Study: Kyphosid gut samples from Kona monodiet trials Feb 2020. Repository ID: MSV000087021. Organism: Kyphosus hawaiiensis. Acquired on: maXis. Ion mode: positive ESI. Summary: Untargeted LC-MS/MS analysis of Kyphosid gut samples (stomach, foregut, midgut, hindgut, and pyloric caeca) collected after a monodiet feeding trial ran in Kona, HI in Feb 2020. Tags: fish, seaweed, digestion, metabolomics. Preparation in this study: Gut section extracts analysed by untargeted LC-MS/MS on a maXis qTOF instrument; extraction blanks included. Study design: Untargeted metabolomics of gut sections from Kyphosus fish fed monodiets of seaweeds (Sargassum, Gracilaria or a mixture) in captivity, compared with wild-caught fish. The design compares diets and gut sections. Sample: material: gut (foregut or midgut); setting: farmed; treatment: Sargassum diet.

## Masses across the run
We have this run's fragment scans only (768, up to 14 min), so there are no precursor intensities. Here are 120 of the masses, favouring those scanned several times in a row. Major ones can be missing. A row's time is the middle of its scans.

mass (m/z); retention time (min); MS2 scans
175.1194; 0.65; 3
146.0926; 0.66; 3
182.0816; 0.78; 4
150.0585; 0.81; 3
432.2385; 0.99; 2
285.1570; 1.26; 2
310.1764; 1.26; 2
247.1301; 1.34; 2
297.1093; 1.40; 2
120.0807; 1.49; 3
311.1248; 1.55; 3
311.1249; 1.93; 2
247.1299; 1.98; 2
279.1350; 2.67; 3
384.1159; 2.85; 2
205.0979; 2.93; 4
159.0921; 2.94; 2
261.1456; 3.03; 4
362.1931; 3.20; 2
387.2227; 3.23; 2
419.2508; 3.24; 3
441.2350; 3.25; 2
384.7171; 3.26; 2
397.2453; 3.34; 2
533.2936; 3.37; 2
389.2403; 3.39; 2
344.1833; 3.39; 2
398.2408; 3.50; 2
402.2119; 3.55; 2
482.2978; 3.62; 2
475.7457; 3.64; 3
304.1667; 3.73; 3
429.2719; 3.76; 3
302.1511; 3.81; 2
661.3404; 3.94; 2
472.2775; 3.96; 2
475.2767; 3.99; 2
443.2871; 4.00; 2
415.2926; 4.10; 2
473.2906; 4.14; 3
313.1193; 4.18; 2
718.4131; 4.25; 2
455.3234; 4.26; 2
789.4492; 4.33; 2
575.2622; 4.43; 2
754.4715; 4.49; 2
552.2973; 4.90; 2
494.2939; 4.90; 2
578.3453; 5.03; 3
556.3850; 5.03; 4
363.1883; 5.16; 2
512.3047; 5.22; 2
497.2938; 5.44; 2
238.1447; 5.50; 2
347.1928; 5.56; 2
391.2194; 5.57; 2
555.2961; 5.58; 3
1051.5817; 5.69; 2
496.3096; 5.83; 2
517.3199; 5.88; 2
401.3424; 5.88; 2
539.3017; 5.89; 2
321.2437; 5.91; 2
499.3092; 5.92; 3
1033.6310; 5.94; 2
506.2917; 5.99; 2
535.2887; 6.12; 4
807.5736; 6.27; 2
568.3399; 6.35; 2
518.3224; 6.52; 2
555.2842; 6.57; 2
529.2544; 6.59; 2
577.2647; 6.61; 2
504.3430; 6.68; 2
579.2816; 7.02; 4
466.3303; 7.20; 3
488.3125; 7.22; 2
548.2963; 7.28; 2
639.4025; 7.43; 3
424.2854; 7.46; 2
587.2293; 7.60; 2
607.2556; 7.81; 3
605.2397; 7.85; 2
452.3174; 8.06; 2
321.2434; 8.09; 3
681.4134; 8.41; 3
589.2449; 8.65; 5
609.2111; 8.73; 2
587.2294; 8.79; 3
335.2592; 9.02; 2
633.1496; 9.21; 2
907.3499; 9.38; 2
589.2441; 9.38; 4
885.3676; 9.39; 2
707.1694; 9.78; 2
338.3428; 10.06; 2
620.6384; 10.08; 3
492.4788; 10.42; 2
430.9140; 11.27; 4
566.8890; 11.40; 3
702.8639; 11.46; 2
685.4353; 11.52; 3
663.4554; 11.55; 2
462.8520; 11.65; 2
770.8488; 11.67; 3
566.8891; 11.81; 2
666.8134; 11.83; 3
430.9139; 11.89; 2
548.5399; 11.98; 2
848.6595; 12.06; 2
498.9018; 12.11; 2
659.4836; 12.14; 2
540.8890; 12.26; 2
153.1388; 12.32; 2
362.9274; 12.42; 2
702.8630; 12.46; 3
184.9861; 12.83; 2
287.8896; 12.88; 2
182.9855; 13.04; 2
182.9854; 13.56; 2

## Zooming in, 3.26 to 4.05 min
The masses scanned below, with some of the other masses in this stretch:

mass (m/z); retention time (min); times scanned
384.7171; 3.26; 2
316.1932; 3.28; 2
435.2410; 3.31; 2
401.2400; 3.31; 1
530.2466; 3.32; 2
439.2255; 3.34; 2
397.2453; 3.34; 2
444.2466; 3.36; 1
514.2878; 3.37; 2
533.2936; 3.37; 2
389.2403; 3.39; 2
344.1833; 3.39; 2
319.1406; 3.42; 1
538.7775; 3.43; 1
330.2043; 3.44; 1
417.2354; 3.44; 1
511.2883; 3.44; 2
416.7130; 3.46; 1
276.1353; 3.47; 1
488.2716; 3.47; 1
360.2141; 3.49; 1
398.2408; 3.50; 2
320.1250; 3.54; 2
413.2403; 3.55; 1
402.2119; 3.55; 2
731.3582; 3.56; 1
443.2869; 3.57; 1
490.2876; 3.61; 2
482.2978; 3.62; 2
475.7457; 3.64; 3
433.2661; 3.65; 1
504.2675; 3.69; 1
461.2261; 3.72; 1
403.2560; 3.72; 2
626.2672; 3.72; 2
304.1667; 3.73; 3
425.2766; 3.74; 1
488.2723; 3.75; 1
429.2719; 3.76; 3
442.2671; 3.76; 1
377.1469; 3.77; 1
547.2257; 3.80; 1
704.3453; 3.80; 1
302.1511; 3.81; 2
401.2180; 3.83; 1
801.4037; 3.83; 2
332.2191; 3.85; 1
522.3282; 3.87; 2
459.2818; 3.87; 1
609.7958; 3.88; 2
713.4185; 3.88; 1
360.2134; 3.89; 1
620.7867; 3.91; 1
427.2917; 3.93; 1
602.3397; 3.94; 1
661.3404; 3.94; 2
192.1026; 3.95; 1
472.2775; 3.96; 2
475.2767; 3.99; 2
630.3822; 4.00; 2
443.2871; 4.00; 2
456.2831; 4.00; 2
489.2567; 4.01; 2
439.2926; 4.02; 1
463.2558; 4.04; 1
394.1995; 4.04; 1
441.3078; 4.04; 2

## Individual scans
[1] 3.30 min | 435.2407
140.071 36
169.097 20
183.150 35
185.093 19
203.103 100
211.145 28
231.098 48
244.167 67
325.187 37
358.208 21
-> Reads as magnesium adduct ion (MgC15H38N3O8Na+).

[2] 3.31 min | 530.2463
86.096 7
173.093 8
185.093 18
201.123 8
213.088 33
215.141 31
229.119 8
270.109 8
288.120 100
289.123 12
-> C22H36N5O10+; most likely C22H35N5O10 as [M+H]+. No structure assigned.
Annotated peaks: 288.120 C11H18N3O6+; 270.109 C11H16N3O5+; 229.119 C10H17N2O4+; 215.141 C13H17N3+•; 213.088 C9H13N2O4+; 201.123 C9H17N2O3+; 185.093 C8H13N2O3+; 173.093 C7H13N2O3+; 86.096 C5H12N+
Possible structures for C22H35N5O10 [M+H]+ (probability): 9% CCC(C)C(NC(=O)C(N)CCC(=O)O)C(=O)N1CCCC1C(=O)NC(CC(=O)O)C(=O)NCC(=O)O (in silico); 6% CC(C)CC(NC(=O)C(N)CCC(=O)O)C(=O)N1CCCC1C(=O)NC(CC(=O)O)C(=O)NCC(=O)O (in silico); 85% other

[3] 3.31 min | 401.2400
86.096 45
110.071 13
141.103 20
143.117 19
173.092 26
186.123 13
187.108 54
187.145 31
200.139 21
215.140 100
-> Best ion formula, uncertain: C18H33N4O6+.
Annotated peaks: 215.140 C10H19N2O3+; 200.139 C9H18N3O2+; 187.108 C8H15N2O3+; 186.123 C8H16N3O2+; 173.092 C7H13N2O3+; 141.103 C7H13N2O+; 110.071 C5H8N3+; 86.096 C5H12N+

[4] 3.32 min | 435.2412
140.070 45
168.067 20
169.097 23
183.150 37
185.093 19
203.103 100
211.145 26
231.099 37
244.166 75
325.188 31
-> Reads as magnesium adduct ion (MgC15H38N3O8Na+).

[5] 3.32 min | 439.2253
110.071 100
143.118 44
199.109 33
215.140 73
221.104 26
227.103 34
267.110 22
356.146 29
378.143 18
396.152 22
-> Small ions: 110.071 C5H8N3+. Commonly read as 110.071 (histidine immonium), though other structures fit.

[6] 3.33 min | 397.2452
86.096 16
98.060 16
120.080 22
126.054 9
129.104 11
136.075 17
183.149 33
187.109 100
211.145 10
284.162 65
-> C19H33N4O5+; most likely C19H32N4O5 as [M+H]+. No structure assigned.
Annotated peaks: 211.145 C11H19N2O2+; 183.149 C10H19N2O+; 136.075 C8H10NO+; 126.054 C6H8NO2+; 120.080 C8H10N+; 98.060 C5H8NO+; 86.096 C5H12N+
Possible structures for C19H32N4O5 [M+H]+ (probability): 9% CCC(C)C(N)C(=O)N1CCCC1C(=O)N1CCCC1C(=O)NC(C)C(=O)O (in silico); 8% CC(C)CC(N)C(=O)N1CCCC1C(=O)N1CCCC1C(=O)NC(C)C(=O)O (in silico); 83% other

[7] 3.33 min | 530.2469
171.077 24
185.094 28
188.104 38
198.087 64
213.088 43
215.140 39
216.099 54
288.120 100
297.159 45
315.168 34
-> Best ion formula, uncertain: C22H36N5O10+.
Annotated peaks: 297.159 C15H23NO5+•; 288.120 C11H18N3O6+; 216.099 C8H14N3O4+; 215.140 C10H19N2O3+; 213.088 C12H11N3O+•; 198.087 C8H12N3O3+; 188.104 C7H14N3O3+; 185.094 C11H11N3+•; 171.077 C7H11N2O3+

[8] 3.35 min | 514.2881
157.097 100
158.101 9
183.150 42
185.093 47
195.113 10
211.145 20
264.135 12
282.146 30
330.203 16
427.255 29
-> C23H40N5O8+; most likely C23H39N5O8 as [M+H]+. No structure assigned.
Annotated peaks: 427.255 C20H35N4O6+ (loss of C3H5NO2); 330.203 C15H28N3O5+; 282.146 C13H20N3O4+; 264.135 C13H18N3O3+; 211.145 C11H19N2O2+; 195.113 C10H15N2O2+; 185.093 C8H13N2O3+; 183.150 C10H19N2O+; 157.097 C7H13N2O2+
Possible structures for C23H39N5O8 [M+H]+ (probability): 10% CCC(C)C(NC(=O)C1CCCN1C(=O)C1CCCN1C(=O)C(N)CO)C(=O)NC(C(=O)O)C(C)O (in silico); 6% CC(C)CC(NC(=O)C1CCCN1C(=O)C1CCCN1C(=O)C(N)CO)C(=O)NC(C(=O)O)C(C)O (in silico); 84% other

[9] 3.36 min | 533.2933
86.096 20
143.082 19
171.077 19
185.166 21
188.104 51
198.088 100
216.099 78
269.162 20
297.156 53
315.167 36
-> C22H41N6O9+; most likely C22H40N6O9 as [M+H]+. No structure assigned.
Annotated peaks: 315.167 C13H23N4O5+; 297.156 C13H21N4O4+; 269.162 C12H21N4O3+; 216.099 C8H14N3O4+; 188.104 C7H14N3O3+; 143.082 C6H11N2O2+; 86.096 C5H12N+

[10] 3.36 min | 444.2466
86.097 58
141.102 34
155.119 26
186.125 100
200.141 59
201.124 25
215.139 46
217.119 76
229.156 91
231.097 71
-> Small ions: 86.097 C5H12N+. Commonly read as 86.097 (leucine or isoleucine immonium), though other structures fit.

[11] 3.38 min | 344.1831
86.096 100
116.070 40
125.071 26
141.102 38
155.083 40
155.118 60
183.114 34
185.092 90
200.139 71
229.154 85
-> C15H26N3O6+; most likely C15H25N3O6 as [M+H]+. No structure assigned.
Annotated peaks: 229.154 C11H21N2O3+; 200.139 C9H18N3O2+; 185.092 C8H13N2O3+; 183.114 C9H15N2O2+; 155.118 C8H15N2O+; 141.102 C7H13N2O+; 125.071 C6H9N2O+; 116.070 C5H10NO2+; 86.096 C5H12N+

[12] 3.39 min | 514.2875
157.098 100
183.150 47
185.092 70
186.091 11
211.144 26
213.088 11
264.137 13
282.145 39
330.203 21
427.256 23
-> C23H40N5O8+; most likely C23H39N5O8 as [M+H]+. No structure assigned. Likely class: Polypeptides.
Annotated peaks: 427.256 C20H35N4O6+ (loss of C3H5NO2); 330.203 C15H28N3O5+; 282.145 C13H20N3O4+; 213.088 C9H13N2O4+; 211.144 C11H19N2O2+; 186.091 C12H12NO+; 185.092 C8H13N2O3+; 183.150 C10H19N2O+; 157.098 C7H13N2O2+
Possible structures for C23H39N5O8 [M+H]+ (probability): 10% CCC(C)C(NC(=O)C1CCCN1C(=O)C1CCCN1C(=O)C(N)CO)C(=O)NC(C(=O)O)C(C)O (in silico); 6% CC(C)CC(NC(=O)C1CCCN1C(=O)C1CCCN1C(=O)C(N)CO)C(=O)NC(C(=O)O)C(C)O (in silico); 84% other

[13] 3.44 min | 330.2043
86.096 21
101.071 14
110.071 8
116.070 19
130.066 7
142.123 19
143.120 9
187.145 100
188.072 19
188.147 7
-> C15H28N3O5+; most likely C15H27N3O5 as [M+H]+. No structure assigned.
Annotated peaks: 187.145 C9H19N2O2+; 142.123 C8H16NO+; 130.066 C9H8N+; 116.070 C5H10NO2+; 110.071 C5H8N3+; 101.071 C4H9N2O+; 86.096 C5H12N+
Possible structures for C15H27N3O5 [M+H]+ (probability): 11% Thr-Ile-Pro, CCC(C)C(NC(=O)C(N)C(C)O)C(=O)N1CCCC1C(=O)O; 5% Thr-Leu-Pro, CC(C)CC(NC(=O)C(N)C(C)O)C(=O)N1CCCC1C(=O)O; 84% other

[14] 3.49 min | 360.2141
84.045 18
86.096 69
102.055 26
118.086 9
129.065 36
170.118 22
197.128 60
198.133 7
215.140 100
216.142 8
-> C16H30N3O6+; most likely C16H29N3O6 as [M+H]+. No structure assigned.
Annotated peaks: 215.140 C10H19N2O3+; 197.128 C10H17N2O2+; 170.118 C9H16NO2+; 129.065 C5H9N2O2+; 118.086 C5H12NO2+; 102.055 C4H8NO2+; 86.096 C5H12N+; 84.045 C4H6NO+
Possible structures for C16H29N3O6 [M+H]+ (probability): 12% Glu-Ile-Val, CCC(C)C(NC(=O)C(N)CCC(=O)O)C(=O)NC(C(=O)O)C(C)C; 8% Glu-Leu-Val, CC(C)CC(NC(=O)C(N)CCC(=O)O)C(=O)NC(C(=O)O)C(C)C; 80% other

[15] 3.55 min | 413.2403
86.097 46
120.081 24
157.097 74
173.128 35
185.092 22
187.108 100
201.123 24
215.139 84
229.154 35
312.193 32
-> Best ion formula, uncertain: C19H33N4O6+.
Annotated peaks: 229.154 C11H21N2O3+; 215.139 C10H19N2O3+; 201.123 C9H17N2O3+; 187.108 C8H15N2O3+; 185.092 C8H13N2O3+; 173.128 C8H17N2O2+; 157.097 C7H13N2O2+; 120.081 C8H10N+; 86.097 C5H12N+

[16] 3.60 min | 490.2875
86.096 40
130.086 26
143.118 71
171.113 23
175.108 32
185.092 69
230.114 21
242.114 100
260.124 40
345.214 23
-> C21H40N5O8+; most likely C21H39N5O8 as [M+H]+. No structure assigned.
Annotated peaks: 345.214 C15H29N4O5+; 260.124 C10H18N3O5+; 242.114 C10H16N3O4+; 230.114 C9H16N3O4+; 185.092 C8H13N2O3+; 175.108 C7H15N2O3+; 171.113 C8H15N2O2+; 143.118 C7H15N2O+; 130.086 C6H12NO2+; 86.096 C5H12N+

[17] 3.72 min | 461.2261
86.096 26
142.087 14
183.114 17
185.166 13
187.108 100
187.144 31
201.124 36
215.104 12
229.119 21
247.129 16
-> C19H33N4O9+; most likely C19H32N4O9 as [M+H]+. No structure assigned.
Annotated peaks: 247.129 C10H19N2O5+; 229.119 C10H17N2O4+; 215.104 C12H13N3O+•; 201.124 C9H17N2O3+; 187.144 C9H19N2O2+; 187.108 C8H15N2O3+; 185.166 C10H21N2O+; 183.114 C9H15N2O2+; 142.087 C7H12NO2+; 86.096 C5H12N+

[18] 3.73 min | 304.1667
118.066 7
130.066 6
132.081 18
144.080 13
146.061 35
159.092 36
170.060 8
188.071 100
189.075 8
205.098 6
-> [M+H]+ of C16H21N3O3; a weak lead is Val-trp, CC(C)C(N)C(=O)NC(Cc1c[nH]c2ccccc12)C(=O)O or something close to it.
Annotated peaks: 205.098 C11H13N2O2+ (loss of C5H9NO); 188.071 C11H10NO2+; 170.060 C11H8NO+; 159.092 C10H11N2+; 146.061 C9H8NO+; 144.080 C10H10N+; 132.081 C9H10N+; 130.066 C9H8N+; 118.066 C8H8N+

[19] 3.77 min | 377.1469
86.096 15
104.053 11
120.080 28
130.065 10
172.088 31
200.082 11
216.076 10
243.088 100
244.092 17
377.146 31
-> [M+H]+ of C17H20N4O6, probably Riboflavin, Cc1cc2nc3c(=O)[nH]c(=O)nc-3n(CC(O)C(O)C(O)CO)c2cc1C.
Annotated peaks: 377.146 C17H21N4O6+ precursor; 243.088 C12H11N4O2+; 216.076 C11H10N3O2+; 200.082 C11H10N3O+; 172.088 C12H12O+•; 130.065 C9H8N+; 120.080 C8H10N+; 86.096 C5H12N+
Possible structures for C17H20N4O6 [M+H]+ (probability): 84% Riboflavin, Cc1cc2nc3c(=O)[nH]c(=O)nc-3n(CC(O)C(O)C(O)CO)c2cc1C; 16% other

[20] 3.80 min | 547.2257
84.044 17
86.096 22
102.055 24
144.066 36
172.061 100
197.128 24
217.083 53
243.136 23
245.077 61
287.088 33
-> Small ions: 144.066 C6H10NO3+, 102.055 C4H8NO2+, 86.096 C5H12N+, 84.044 C4H6NO+. Commonly read as 86.096 (leucine or isoleucine immonium), 84.044 (glutamate or glutamine fragment), though other structures fit.

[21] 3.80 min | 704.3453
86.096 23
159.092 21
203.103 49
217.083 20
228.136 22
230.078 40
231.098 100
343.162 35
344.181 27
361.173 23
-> Small ions: 159.092 C10H11N2+, 86.096 C5H12N+. Commonly read as 159.092 (tryptophan immonium), 86.096 (leucine or isoleucine immonium), though other structures fit.

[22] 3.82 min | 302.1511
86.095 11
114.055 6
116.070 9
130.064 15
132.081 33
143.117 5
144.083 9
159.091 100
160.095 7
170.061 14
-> [M+H]+ of C16H19N3O3; probably trp-pro, NC(Cc1c[nH]c2ccccc12)C(=O)N1CCCC1C(=O)O or a near isomer.
Annotated peaks: 170.061 C11H8NO+; 159.091 C10H11N2+; 143.117 C7H15N2O+; 132.081 C9H10N+; 130.064 C9H8N+; 116.070 C5H10NO2+; 114.055 C5H8NO2+

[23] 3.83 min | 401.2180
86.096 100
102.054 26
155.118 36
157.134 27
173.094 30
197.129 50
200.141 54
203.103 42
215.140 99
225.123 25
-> Small ions: 157.134 C8H17N2O+, 155.118 C8H15N2O+, 102.054 C4H8NO2+, 86.096 C5H12N+. Commonly read as 86.096 (leucine or isoleucine immonium), though other structures fit.

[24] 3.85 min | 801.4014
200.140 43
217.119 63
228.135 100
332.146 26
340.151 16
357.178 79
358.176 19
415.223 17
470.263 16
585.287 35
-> No annotation.

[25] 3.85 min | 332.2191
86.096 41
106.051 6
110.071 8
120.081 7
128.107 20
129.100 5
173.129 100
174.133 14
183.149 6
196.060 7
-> C15H30N3O5+; most likely C15H29N3O5 as [M+H]+. No structure assigned.
Annotated peaks: 183.149 C10H19N2O+; 173.129 C8H17N2O2+; 128.107 C7H14NO+; 120.081 C8H10N+; 110.071 C5H8N3+; 86.096 C5H12N+
Possible structures for C15H29N3O5 [M+H]+ (probability): 16% Ser-Ile-Ile, CCC(C)C(NC(=O)C(NC(=O)C(N)CO)C(C)CC)C(=O)O; 10% Ser-Ile-Leu, CCC(C)C(NC(=O)C(N)CO)C(=O)NC(CC(C)C)C(=O)O; 4% Ser-Leu-Leu, CC(C)CC(NC(=O)C(CC(C)C)NC(=O)C(N)CO)C(=O)O; 4% Ser-Leu-Ile, CCC(C)C(NC(=O)C(CC(C)C)NC(=O)C(N)CO)C(=O)O; 66% other

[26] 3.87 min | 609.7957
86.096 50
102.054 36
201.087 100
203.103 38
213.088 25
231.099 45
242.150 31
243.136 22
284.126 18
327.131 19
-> Small ions: 102.054 C4H8NO2+, 86.096 C5H12N+. Commonly read as 86.096 (leucine or isoleucine immonium), though other structures fit.

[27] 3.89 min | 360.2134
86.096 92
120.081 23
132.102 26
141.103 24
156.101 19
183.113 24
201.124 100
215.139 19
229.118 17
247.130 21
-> C16H30N3O6+; most likely C16H29N3O6 as [M+H]+. No structure assigned.
Annotated peaks: 247.130 C10H19N2O5+; 229.118 C10H17N2O4+; 215.139 C10H19N2O3+; 201.124 C9H17N2O3+; 183.113 C9H15N2O2+; 156.101 C8H14NO2+; 141.103 C7H13N2O+; 132.102 C6H14NO2+; 120.081 C8H10N+; 86.096 C5H12N+
Possible structures for C16H29N3O6 [M+H]+ (probability): 13% Ile-Asp-Ile, CCC(C)C(N)C(=O)NC(CC(=O)O)C(=O)NC(C(=O)O)C(C)CC; 8% Leu-Asp-Ile, CCC(C)C(NC(=O)C(CC(=O)O)NC(=O)C(N)CC(C)C)C(=O)O; 6% Ile-Asp-Leu, CCC(C)C(N)C(=O)NC(CC(=O)O)C(=O)NC(CC(C)C)C(=O)O; 6% Leu-Asp-Leu, CC(C)CC(N)C(=O)NC(CC(=O)O)C(=O)NC(CC(C)C)C(=O)O; 67% other

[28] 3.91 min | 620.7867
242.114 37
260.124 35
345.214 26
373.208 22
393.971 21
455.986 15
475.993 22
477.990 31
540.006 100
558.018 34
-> No confident match or formula.

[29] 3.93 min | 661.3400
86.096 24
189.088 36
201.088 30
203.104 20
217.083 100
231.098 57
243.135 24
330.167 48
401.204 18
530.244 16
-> Small ions: 86.096 C5H12N+. Commonly read as 86.096 (leucine or isoleucine immonium), though other structures fit.

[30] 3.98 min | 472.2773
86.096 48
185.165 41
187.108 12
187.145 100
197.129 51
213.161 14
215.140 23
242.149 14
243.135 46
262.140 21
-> Small ions: 86.096 C5H12N+. Commonly read as 86.096 (leucine or isoleucine immonium), though other structures fit.

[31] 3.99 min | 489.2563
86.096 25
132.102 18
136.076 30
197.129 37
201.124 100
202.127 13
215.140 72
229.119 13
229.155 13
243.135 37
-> Best ion formula, uncertain: C21H37N4O9+.
Annotated peaks: 243.135 C11H19N2O4+; 229.155 C11H21N2O3+; 229.119 C10H17N2O4+; 215.140 C10H19N2O3+; 201.124 C9H17N2O3+; 197.129 C10H17N2O2+; 136.076 C8H10NO+; 132.102 C6H14NO2+; 86.096 C5H12N+

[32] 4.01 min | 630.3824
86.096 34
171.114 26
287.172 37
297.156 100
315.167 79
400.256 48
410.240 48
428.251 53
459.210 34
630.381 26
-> C28H52N7O9+; most likely C28H51N7O9 as [M+H]+. No structure assigned.
Annotated peaks: 630.381 C28H52N7O9+ precursor; 459.210 C19H31N4O9+; 428.251 C19H34N5O6+; 315.167 C13H23N4O5+; 297.156 C13H21N4O4+; 287.172 C12H23N4O4+; 171.114 C8H15N2O2+; 86.096 C5H12N+

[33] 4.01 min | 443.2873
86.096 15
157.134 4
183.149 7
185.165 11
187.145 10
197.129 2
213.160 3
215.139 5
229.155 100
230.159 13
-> C21H39N4O6+; most likely C21H38N4O6 as [M+H]+. No structure assigned.
Annotated peaks: 229.155 C11H21N2O3+; 215.139 C10H19N2O3+; 187.145 C9H19N2O2+; 185.165 C10H21N2O+; 183.149 C10H19N2O+; 86.096 C5H12N+

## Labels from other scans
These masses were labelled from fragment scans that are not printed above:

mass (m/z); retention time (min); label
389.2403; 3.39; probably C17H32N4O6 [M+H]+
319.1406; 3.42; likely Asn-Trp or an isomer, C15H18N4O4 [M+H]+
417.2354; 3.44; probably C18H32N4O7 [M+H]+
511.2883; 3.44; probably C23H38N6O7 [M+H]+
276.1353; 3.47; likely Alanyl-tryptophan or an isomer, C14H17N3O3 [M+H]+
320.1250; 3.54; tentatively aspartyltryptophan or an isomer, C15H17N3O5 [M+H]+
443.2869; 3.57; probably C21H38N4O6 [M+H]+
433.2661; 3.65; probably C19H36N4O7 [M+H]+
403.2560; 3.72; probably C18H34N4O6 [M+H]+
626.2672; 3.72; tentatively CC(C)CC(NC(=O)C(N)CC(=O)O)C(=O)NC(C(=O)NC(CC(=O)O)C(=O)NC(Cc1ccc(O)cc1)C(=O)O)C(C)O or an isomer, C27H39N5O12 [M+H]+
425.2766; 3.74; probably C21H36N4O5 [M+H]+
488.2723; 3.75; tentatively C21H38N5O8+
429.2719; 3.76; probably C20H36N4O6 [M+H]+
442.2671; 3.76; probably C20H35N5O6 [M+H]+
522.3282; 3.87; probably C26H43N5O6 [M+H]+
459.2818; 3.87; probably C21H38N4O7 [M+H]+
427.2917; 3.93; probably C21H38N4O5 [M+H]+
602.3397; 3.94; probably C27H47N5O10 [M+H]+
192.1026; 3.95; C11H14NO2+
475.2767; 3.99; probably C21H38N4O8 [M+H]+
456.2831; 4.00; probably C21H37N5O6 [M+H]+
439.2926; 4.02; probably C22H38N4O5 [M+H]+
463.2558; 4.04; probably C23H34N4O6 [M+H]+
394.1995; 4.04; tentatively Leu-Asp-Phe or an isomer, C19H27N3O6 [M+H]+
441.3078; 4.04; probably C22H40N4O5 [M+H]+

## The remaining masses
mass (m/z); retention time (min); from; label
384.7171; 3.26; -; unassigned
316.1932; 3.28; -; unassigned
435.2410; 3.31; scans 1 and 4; probably a magnesium adduct ion
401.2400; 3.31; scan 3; tentatively C18H33N4O6+
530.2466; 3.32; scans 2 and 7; probably C22H35N5O10 [M+H]+
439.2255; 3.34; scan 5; unassigned
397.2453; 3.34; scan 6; probably C19H32N4O5 [M+H]+
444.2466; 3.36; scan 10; unassigned
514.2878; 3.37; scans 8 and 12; probably C23H39N5O8 [M+H]+
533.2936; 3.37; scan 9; probably C22H40N6O9 [M+H]+
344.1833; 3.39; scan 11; probably C15H25N3O6 [M+H]+
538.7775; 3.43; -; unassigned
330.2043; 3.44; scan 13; probably C15H27N3O5 [M+H]+
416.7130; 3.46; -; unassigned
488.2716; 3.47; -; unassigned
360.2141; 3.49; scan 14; probably C16H29N3O6 [M+H]+
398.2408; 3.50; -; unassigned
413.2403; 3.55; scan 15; tentatively C19H33N4O6+
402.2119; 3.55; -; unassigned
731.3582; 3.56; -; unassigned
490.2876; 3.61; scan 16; probably C21H39N5O8 [M+H]+
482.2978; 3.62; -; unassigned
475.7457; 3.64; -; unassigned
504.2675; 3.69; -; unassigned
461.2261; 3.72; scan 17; probably C19H32N4O9 [M+H]+
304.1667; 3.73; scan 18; tentatively Val-trp or an isomer, C16H21N3O3 [M+H]+
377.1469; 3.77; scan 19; likely Riboflavin, C17H20N4O6 [M+H]+
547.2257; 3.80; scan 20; unassigned
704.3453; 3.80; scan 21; unassigned
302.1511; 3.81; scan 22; likely trp-pro or an isomer, C16H19N3O3 [M+H]+
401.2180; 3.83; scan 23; unassigned
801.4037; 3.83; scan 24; unassigned
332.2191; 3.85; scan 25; probably C15H29N3O5 [M+H]+
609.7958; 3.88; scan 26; unassigned
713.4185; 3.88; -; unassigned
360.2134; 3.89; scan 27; probably C16H29N3O6 [M+H]+
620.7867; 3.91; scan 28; unassigned
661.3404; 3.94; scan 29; unassigned
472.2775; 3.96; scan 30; unassigned
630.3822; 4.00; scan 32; probably C28H51N7O9 [M+H]+
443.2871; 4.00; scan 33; probably C21H38N4O6 [M+H]+
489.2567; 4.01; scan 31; tentatively C21H37N4O9+